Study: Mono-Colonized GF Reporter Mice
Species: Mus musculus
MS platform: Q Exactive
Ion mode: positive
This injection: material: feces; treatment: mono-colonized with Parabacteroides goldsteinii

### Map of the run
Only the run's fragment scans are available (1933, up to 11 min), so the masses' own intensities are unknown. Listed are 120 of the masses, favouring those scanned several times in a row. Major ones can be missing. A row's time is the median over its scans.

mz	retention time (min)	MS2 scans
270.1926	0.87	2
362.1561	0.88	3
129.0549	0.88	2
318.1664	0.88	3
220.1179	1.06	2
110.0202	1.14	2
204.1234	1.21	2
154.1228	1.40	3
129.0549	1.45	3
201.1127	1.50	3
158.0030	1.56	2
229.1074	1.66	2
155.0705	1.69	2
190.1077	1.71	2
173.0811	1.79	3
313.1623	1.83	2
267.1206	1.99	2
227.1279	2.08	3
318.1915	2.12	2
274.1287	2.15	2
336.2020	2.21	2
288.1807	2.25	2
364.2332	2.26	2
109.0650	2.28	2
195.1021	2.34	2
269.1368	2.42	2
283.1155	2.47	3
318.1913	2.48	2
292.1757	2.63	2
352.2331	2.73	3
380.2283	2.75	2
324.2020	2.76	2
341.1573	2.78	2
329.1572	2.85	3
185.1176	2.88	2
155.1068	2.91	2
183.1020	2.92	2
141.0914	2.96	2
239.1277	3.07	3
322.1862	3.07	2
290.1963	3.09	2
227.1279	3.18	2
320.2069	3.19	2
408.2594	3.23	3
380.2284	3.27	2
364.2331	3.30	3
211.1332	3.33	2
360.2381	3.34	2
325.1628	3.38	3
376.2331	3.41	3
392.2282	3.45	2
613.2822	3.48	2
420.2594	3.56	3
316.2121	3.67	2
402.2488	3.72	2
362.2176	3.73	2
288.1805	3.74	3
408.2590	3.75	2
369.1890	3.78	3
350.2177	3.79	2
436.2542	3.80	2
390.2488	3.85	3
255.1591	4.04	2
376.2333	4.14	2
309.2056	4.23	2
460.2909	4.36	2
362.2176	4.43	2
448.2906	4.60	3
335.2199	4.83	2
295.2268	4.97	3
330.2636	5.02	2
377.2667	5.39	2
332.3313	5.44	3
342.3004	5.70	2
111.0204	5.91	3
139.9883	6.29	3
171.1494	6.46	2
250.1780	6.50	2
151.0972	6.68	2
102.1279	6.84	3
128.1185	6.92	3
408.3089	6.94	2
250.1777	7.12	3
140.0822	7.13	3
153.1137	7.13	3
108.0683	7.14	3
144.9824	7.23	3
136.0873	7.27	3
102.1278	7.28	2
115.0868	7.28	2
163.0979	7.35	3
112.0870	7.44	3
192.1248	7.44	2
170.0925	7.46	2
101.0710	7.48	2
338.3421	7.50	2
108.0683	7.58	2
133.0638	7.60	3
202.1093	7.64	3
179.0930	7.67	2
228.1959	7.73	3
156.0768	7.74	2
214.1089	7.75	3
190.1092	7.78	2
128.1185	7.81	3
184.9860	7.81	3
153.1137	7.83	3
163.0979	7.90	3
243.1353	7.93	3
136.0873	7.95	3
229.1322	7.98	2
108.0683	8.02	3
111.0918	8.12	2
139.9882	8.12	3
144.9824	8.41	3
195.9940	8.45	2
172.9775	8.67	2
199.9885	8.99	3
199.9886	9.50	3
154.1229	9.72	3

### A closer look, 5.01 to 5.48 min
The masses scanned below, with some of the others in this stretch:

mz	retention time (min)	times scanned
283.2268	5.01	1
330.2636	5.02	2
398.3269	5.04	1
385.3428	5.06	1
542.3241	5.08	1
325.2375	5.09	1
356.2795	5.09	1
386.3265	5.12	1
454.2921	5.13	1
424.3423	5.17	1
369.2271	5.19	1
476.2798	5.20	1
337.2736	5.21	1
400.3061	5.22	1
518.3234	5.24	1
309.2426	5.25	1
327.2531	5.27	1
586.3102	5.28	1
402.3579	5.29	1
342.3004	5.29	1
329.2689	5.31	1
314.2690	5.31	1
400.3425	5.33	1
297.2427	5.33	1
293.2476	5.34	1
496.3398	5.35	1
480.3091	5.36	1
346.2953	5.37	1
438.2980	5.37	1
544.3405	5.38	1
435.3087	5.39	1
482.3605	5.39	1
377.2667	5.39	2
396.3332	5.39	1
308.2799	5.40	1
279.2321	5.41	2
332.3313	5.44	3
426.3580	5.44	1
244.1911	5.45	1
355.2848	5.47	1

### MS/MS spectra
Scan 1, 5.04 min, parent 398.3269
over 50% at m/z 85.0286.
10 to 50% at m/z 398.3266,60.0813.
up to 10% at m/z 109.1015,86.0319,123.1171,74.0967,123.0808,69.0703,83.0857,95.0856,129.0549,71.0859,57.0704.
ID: Level 3: CAR 16:1 | C23H43NO4 | [M+H]+. The chain is known only by its carbons and double bonds.
Peak formulas, by exact mass: 398.3266 precursor | 123.1171 C9H15+ | 109.1015 C8H13+ | 85.0286 C4H5O2+ | 60.0813 C3H10N+

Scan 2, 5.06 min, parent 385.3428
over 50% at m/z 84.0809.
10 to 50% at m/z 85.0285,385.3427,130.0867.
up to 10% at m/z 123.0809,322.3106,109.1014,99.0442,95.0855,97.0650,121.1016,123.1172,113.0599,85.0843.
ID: The ion is C22H45N2O3+. (p = 0.96). Class: Carboxylic acids and derivatives.
Peak formulas, by exact mass: 385.3427 precursor | 322.3106 C21H40NO+ loss of CH5NO2 | 130.0867 C6H12NO2+ | 123.1172 C9H15+ | 113.0599 C6H9O2+ | 109.1014 C8H13+ | 99.0442 C5H7O2+ | 97.0650 C6H9O+ | 95.0855 C7H11+ | 85.0285 C4H5O2+ | 84.0809 C5H10N+
Chance of each structure for C22H44N2O3 [M+H]+: 2-amino-6-(hexadecanoylamino)hexanoic acid, CCCCCCCCCCCCCCCC(=O)NCCCCC(N)C(=O)O, p=0.07 | Lys-C16:0, CCCCCCCCCCCCCCCC(=O)NC(CCCCN)C(=O)O, p=0.03 | not listed, p=0.90

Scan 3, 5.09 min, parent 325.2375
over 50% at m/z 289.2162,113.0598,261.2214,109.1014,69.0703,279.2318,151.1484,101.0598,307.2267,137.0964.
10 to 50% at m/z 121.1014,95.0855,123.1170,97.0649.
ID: The ion is C19H33O4+. (p = 0.98).
Peak formulas, by exact mass: 307.2267 C19H31O3+ loss of H2O | 289.2162 C19H29O2+ loss of 2 H2O | 279.2318 C18H31O2+ loss of CH2O2 | 261.2214 C18H29O+ loss of CH2O2 + H2O | 151.1484 C11H19+ | 137.0964 C9H13O+ | 123.1170 C9H15+ | 113.0598 C6H9O2+ | 109.1014 C8H13+ | 101.0598 C5H9O2+ | 97.0649 C6H9O+ | 95.0855 C7H11+ | 69.0703 C5H9+

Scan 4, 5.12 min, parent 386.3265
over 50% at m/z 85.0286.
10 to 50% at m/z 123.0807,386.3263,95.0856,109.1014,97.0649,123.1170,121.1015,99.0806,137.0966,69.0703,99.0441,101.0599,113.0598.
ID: Best ion formula, uncertain: C22H44NO4+. (p = 0.77).
Peak formulas, by exact mass: 386.3263 precursor | 137.0966 C9H13O+ | 123.1170 C9H15+ | 113.0598 C6H9O2+ | 109.1014 C8H13+ | 101.0599 C5H9O2+ | 99.0806 C6H11O+ | 99.0441 C5H7O2+ | 97.0649 C6H9O+ | 95.0856 C7H11+ | 85.0286 C4H5O2+ | 69.0703 C5H9+

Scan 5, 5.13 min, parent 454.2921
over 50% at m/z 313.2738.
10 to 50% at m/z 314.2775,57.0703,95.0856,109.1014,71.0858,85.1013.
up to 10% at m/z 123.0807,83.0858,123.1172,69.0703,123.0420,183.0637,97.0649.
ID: Lipid: LPE 16:0 (C21H44NO7P, [M+H]+).
Peak formulas, by exact mass: 313.2738 C19H37O3+ | 123.1172 C9H15+ | 109.1014 C8H13+ | 97.0649 C6H9O+ | 95.0856 C7H11+ | 85.1013 C6H13+ | 83.0858 C6H11+ | 71.0858 C5H11+ | 69.0703 C5H9+ | 57.0703 C4H9+

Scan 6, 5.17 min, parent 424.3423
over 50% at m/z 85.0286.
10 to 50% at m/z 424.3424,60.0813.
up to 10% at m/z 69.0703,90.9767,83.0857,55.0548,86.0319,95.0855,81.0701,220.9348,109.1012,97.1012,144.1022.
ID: The ion is C25H46NO4+. (p = 0.99). Class: Fatty Acyls.
Peak formulas, by exact mass: 424.3424 precursor | 95.0855 C7H11+ | 85.0286 C4H5O2+ | 83.0857 C6H11+ | 69.0703 C5H9+ | 60.0813 C3H10N+ | 55.0548 C4H7+

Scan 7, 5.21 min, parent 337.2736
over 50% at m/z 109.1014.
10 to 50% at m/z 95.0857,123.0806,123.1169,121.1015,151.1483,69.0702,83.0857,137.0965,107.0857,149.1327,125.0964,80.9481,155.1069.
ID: The ion is C21H37O3+. (p = 0.98).
Peak formulas, by exact mass: 155.1069 C9H15O2+ | 151.1483 C11H19+ | 149.1327 C11H17+ | 137.0965 C9H13O+ | 125.0964 C8H13O+ | 123.1169 C9H15+ | 109.1014 C8H13+ | 107.0857 C8H11+ | 95.0857 C7H11+ | 83.0857 C6H11+ | 69.0702 C5H9+

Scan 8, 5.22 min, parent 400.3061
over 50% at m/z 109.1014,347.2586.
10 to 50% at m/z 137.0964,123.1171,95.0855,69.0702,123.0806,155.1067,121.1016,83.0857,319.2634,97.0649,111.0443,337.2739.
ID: The ion is C22H42NO5+. (p = 1.00).
Peak formulas, by exact mass: 347.2586 C22H35O3+ loss of 2 H2O + NH3 | 337.2739 C21H37O3+ loss of CH5NO2 | 319.2634 C21H35O2+ | 155.1067 C9H15O2+ | 137.0964 C9H13O+ | 123.1171 C9H15+ | 111.0443 C6H7O2+ | 109.1014 C8H13+ | 97.0649 C6H9O+ | 95.0855 C7H11+ | 83.0857 C6H11+ | 69.0702 C5H9+

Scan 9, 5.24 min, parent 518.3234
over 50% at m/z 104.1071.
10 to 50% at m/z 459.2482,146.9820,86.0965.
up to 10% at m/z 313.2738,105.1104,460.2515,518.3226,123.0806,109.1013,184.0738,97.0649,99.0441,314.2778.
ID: [M+Na]+ of LPC 16:0, C24H50NO7P; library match, given at the level the spectrum supports. (lysophosphatidylcholine).
Peak formulas, by exact mass: 518.3226 precursor | 459.2482 C21H41NaO7P+ loss of C3H9N | 313.2738 C19H37O3+ | 146.9820 C2H5NaO4P+ | 104.1071 C5H14NO+ | 86.0965 C5H12N+

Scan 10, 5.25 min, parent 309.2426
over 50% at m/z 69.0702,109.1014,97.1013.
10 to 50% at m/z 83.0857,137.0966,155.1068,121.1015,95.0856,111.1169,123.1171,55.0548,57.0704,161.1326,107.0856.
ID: The ion is C19H33O3+. (p = 1.00).
Peak formulas, by exact mass: 161.1326 C12H17+ | 155.1068 C9H15O2+ | 137.0966 C9H13O+ | 123.1171 C9H15+ | 111.1169 C8H15+ | 109.1014 C8H13+ | 107.0856 C8H11+ | 97.1013 C7H13+ | 95.0856 C7H11+ | 83.0857 C6H11+ | 69.0702 C5H9+ | 57.0704 C4H9+ | 55.0548 C4H7+

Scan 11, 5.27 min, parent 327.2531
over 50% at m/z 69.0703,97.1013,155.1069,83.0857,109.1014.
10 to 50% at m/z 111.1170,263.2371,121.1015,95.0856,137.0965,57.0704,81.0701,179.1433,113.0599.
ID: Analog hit: FA 18:1;O methyl ester | [M+H-H2O]+ | delta +31.9898 | +O2. 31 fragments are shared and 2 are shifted. Ion formula C19H35O4+. Reads as two more oxygens. The formula is firmer than the structure.
Peak formulas, by exact mass: 263.2371 C18H31O+ loss of CH2O2 + H2O | 179.1433 C12H19O+ | 155.1069 C9H15O2+ | 137.0965 C9H13O+ | 113.0599 C6H9O2+ | 111.1170 C8H15+ | 109.1014 C8H13+ | 97.1013 C7H13+ | 95.0856 C7H11+ | 83.0857 C6H11+ | 81.0701 C6H9+ | 69.0703 C5H9+ | 57.0704 C4H9+

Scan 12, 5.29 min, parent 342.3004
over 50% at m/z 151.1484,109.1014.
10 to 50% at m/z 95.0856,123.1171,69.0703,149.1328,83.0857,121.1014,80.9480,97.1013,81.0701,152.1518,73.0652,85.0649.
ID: Ion C20H40NO3+, likely [M+NH4]+ of C20H36O3; structure open. (p = 0.95).
Peak formulas, by exact mass: 151.1484 C11H19+ | 149.1328 C11H17+ | 123.1171 C9H15+ | 109.1014 C8H13+ | 97.1013 C7H13+ | 95.0856 C7H11+ | 85.0649 C5H9O+ | 83.0857 C6H11+ | 81.0701 C6H9+ | 73.0652 C4H9O+ | 69.0703 C5H9+

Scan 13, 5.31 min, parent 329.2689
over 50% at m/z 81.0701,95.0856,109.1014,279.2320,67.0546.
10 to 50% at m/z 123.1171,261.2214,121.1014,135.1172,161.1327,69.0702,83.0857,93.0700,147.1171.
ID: Ion C19H37O4+, likely [M+H]+ of C19H36O4; structure open. (p = 0.86).
Peak formulas, by exact mass: 279.2320 C18H31O2+ | 261.2214 C18H29O+ | 161.1327 C12H17+ | 147.1171 C11H15+ | 135.1172 C10H15+ | 123.1171 C9H15+ | 109.1014 C8H13+ | 95.0856 C7H11+ | 93.0700 C7H9+ | 83.0857 C6H11+ | 81.0701 C6H9+ | 69.0702 C5H9+ | 67.0546 C5H7+

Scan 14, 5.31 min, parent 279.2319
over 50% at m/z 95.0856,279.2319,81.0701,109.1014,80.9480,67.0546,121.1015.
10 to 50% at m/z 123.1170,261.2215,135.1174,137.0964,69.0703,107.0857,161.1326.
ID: The ion is C18H31O2+. (p = 1.00). Class: Fatty Acyls.
Peak formulas, by exact mass: 279.2319 precursor | 261.2215 C18H29O+ loss of H2O | 161.1326 C12H17+ | 137.0964 C9H13O+ | 135.1174 C10H15+ | 123.1170 C9H15+ | 109.1014 C8H13+ | 107.0857 C8H11+ | 95.0856 C7H11+ | 81.0701 C6H9+ | 69.0703 C5H9+ | 67.0546 C5H7+

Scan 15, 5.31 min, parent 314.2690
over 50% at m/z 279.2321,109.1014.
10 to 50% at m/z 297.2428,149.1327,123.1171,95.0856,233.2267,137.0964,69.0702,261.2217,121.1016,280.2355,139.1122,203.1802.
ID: The ion is C18H36NO3+. (p = 1.00).
Peak formulas, by exact mass: 297.2428 C18H33O3+ loss of NH3 | 279.2321 C18H31O2+ loss of H2O + NH3 | 261.2217 C18H29O+ loss of 2 H2O + NH3 | 233.2267 C17H29+ | 203.1802 C15H23+ | 149.1327 C11H17+ | 139.1122 C9H15O+ | 137.0964 C9H13O+ | 123.1171 C9H15+ | 109.1014 C8H13+ | 95.0856 C7H11+ | 69.0702 C5H9+

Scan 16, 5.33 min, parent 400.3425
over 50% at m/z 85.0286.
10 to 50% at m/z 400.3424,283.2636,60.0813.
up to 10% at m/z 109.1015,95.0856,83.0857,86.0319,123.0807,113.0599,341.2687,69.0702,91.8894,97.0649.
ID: Fragments are those of a acylcarnitine. Mass fits CAR 16:0, C23H45NO4, as [M+H]+.
Peak formulas, by exact mass: 400.3424 precursor | 283.2636 C18H35O2+ | 109.1015 C8H13+ | 95.0856 C7H11+ | 85.0286 C4H5O2+ | 83.0857 C6H11+ | 60.0813 C3H10N+

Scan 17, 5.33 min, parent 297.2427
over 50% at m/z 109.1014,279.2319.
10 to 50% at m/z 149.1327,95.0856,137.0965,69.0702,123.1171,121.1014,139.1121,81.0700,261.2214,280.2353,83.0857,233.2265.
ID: The ion is C18H33O3+. (p = 1.00).
Peak formulas, by exact mass: 279.2319 C18H31O2+ loss of H2O | 261.2214 C18H29O+ loss of 2 H2O | 233.2265 C17H29+ loss of CH2O2 + H2O | 149.1327 C11H17+ | 139.1121 C9H15O+ | 137.0965 C9H13O+ | 123.1171 C9H15+ | 109.1014 C8H13+ | 95.0856 C7H11+ | 83.0857 C6H11+ | 81.0700 C6H9+ | 69.0702 C5H9+

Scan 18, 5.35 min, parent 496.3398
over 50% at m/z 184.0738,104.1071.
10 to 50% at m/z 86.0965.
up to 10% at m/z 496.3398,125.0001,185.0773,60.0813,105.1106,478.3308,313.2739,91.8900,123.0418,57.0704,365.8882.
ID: [M+H]+ of LPC 16:0, C24H50NO7P (rule-based lipid annotation).
Peak formulas, by exact mass: 496.3398 precursor | 184.0738 C5H15NO4P+ | 125.0001 C2H6O4P+ | 104.1071 C5H14NO+ | 86.0965 C5H12N+ | 60.0813 C3H10N+

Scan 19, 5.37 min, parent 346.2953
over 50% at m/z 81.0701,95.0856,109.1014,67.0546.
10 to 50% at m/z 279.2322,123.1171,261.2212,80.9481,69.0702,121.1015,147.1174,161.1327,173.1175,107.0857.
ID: Appears at about the same time as scan 13, and the two masses fit one molecule, C19H36O4, as [M+H]+ there and [M+NH4]+ here. The ion is then C19H40NO4+.
Peak formulas, by exact mass: 279.2322 C18H31O2+ | 261.2212 C18H29O+ | 173.1175 C9H17O3+ | 161.1327 C12H17+ | 147.1174 C11H15+ | 123.1171 C9H15+ | 109.1014 C8H13+ | 107.0857 C8H11+ | 95.0856 C7H11+ | 81.0701 C6H9+ | 69.0702 C5H9+ | 67.0546 C5H7+

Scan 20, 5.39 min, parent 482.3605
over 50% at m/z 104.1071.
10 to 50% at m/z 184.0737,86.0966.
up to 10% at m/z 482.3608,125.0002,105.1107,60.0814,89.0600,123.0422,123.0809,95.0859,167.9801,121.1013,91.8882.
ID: C24H52NO6P, [M+H]+: LPC O-16:0 or an isomer (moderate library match). The spectrum gives chain length, not branching or attachment site. Belongs to ether lysophosphatidylcholine.
Peak formulas, by exact mass: 482.3608 precursor | 184.0737 C5H15NO4P+ | 125.0002 C2H6O4P+ | 104.1071 C5H14NO+ | 86.0966 C5H12N+ | 60.0814 C3H10N+

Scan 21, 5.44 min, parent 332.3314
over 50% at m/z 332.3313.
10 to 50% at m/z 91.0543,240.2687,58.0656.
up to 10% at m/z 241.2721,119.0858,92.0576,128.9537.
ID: The ion is C23H42N+. (p = 1.00). Class: Benzene and substituted derivatives.
Peak formulas, by exact mass: 332.3313 precursor | 240.2687 C16H34N+ loss of C7H8 | 119.0858 C9H11+ | 91.0543 C7H7+ | 58.0656 C3H8N+

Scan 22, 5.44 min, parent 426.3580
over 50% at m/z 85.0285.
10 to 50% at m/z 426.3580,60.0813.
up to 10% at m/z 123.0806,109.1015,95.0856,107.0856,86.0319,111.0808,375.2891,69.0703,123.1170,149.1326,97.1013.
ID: The ion is C25H48NO4+. (p = 1.00). Class: Fatty Acyls.
Peak formulas, by exact mass: 426.3580 precursor | 109.1015 C8H13+ | 107.0856 C8H11+ | 95.0856 C7H11+ | 85.0285 C4H5O2+ | 60.0813 C3H10N+

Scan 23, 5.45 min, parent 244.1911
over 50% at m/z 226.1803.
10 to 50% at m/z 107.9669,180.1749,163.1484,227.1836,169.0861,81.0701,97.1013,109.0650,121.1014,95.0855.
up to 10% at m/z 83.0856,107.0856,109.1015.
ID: Ion C13H26NO3+, likely [M+H]+ of C13H25NO3; structure open. (p = 0.95). Class: Fatty Acyls.
Peak formulas, by exact mass: 226.1803 C13H24NO2+ loss of H2O | 180.1749 C12H22N+ loss of CH2O2 + H2O | 163.1484 C12H19+ | 109.1015 C8H13+ | 109.0650 C7H9O+ | 107.0856 C8H11+ | 97.1013 C7H13+ | 95.0855 C7H11+ | 83.0856 C6H11+ | 81.0701 C6H9+
Chance of each structure for C13H25NO3 [M+H]+: 13-amino-13-oxotridecanoic acid, NC(=O)CCCCCCCCCCCC(=O)O (in silico), p=0.13 | N-Undecanoylglycine, CCCCCCCCCCC(=O)NCC(=O)O, p=0.05 | not listed, p=0.82

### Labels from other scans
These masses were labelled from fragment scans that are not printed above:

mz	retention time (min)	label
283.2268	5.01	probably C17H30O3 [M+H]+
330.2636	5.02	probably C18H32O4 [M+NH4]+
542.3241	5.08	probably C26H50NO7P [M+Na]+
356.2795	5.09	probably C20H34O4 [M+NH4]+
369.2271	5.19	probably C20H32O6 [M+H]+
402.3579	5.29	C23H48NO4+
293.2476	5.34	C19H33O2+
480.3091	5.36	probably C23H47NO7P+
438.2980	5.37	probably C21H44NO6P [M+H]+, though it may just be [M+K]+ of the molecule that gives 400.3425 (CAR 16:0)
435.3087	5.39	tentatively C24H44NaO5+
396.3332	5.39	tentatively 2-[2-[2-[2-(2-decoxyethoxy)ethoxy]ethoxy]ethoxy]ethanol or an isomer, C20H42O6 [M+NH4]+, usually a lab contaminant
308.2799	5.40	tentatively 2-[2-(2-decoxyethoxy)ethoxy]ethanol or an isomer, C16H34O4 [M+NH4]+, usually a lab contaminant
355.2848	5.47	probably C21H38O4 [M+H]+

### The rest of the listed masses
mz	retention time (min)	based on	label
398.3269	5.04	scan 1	CAR 16:1, C23H43NO4 [M+H]+
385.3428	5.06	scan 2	C22H45N2O3+
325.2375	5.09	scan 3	C19H33O4+
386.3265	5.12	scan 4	tentatively C22H44NO4+
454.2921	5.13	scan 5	LPE 16:0, C21H44NO7P [M+H]+
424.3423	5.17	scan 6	C25H46NO4+
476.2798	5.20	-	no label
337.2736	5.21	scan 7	C21H37O3+
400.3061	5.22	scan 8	C22H42NO5+
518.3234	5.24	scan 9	putatively LPC 16:0, C24H50NO7P [M+Na]+
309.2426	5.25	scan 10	C19H33O3+
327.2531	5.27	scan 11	C19H35O4+
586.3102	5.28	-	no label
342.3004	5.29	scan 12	probably C20H36O3 [M+NH4]+
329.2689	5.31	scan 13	probably C19H36O4 [M+H]+
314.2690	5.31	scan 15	C18H36NO3+
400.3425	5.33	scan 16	CAR 16:0, C23H45NO4 [M+H]+
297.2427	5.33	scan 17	C18H33O3+
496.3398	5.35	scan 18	LPC 16:0, C24H50NO7P [M+H]+
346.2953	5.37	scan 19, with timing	probably [M+NH4]+ of the molecule that gives 329.2689 (C19H36O4)
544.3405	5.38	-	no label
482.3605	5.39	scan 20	tentatively LPC O-16:0 or an isomer, C24H52NO6P [M+H]+
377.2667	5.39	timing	probably [M+Na]+ of the molecule that gives 355.2848 (C21H38O4)
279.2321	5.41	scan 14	C18H31O2+
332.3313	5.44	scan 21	C23H42N+
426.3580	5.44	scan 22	C25H48NO4+
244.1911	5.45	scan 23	probably C13H25NO3 [M+H]+

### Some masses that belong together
- At 5.31 min, 2 masses probably come from one molecule, C19H36O4: 329.2689 [M+H]+ and 346.2953 [M+NH4]+.
- At 5.47 min, 2 masses probably come from one molecule, C21H38O4: 355.2848 [M+H]+ and 377.2667 [M+Na]+.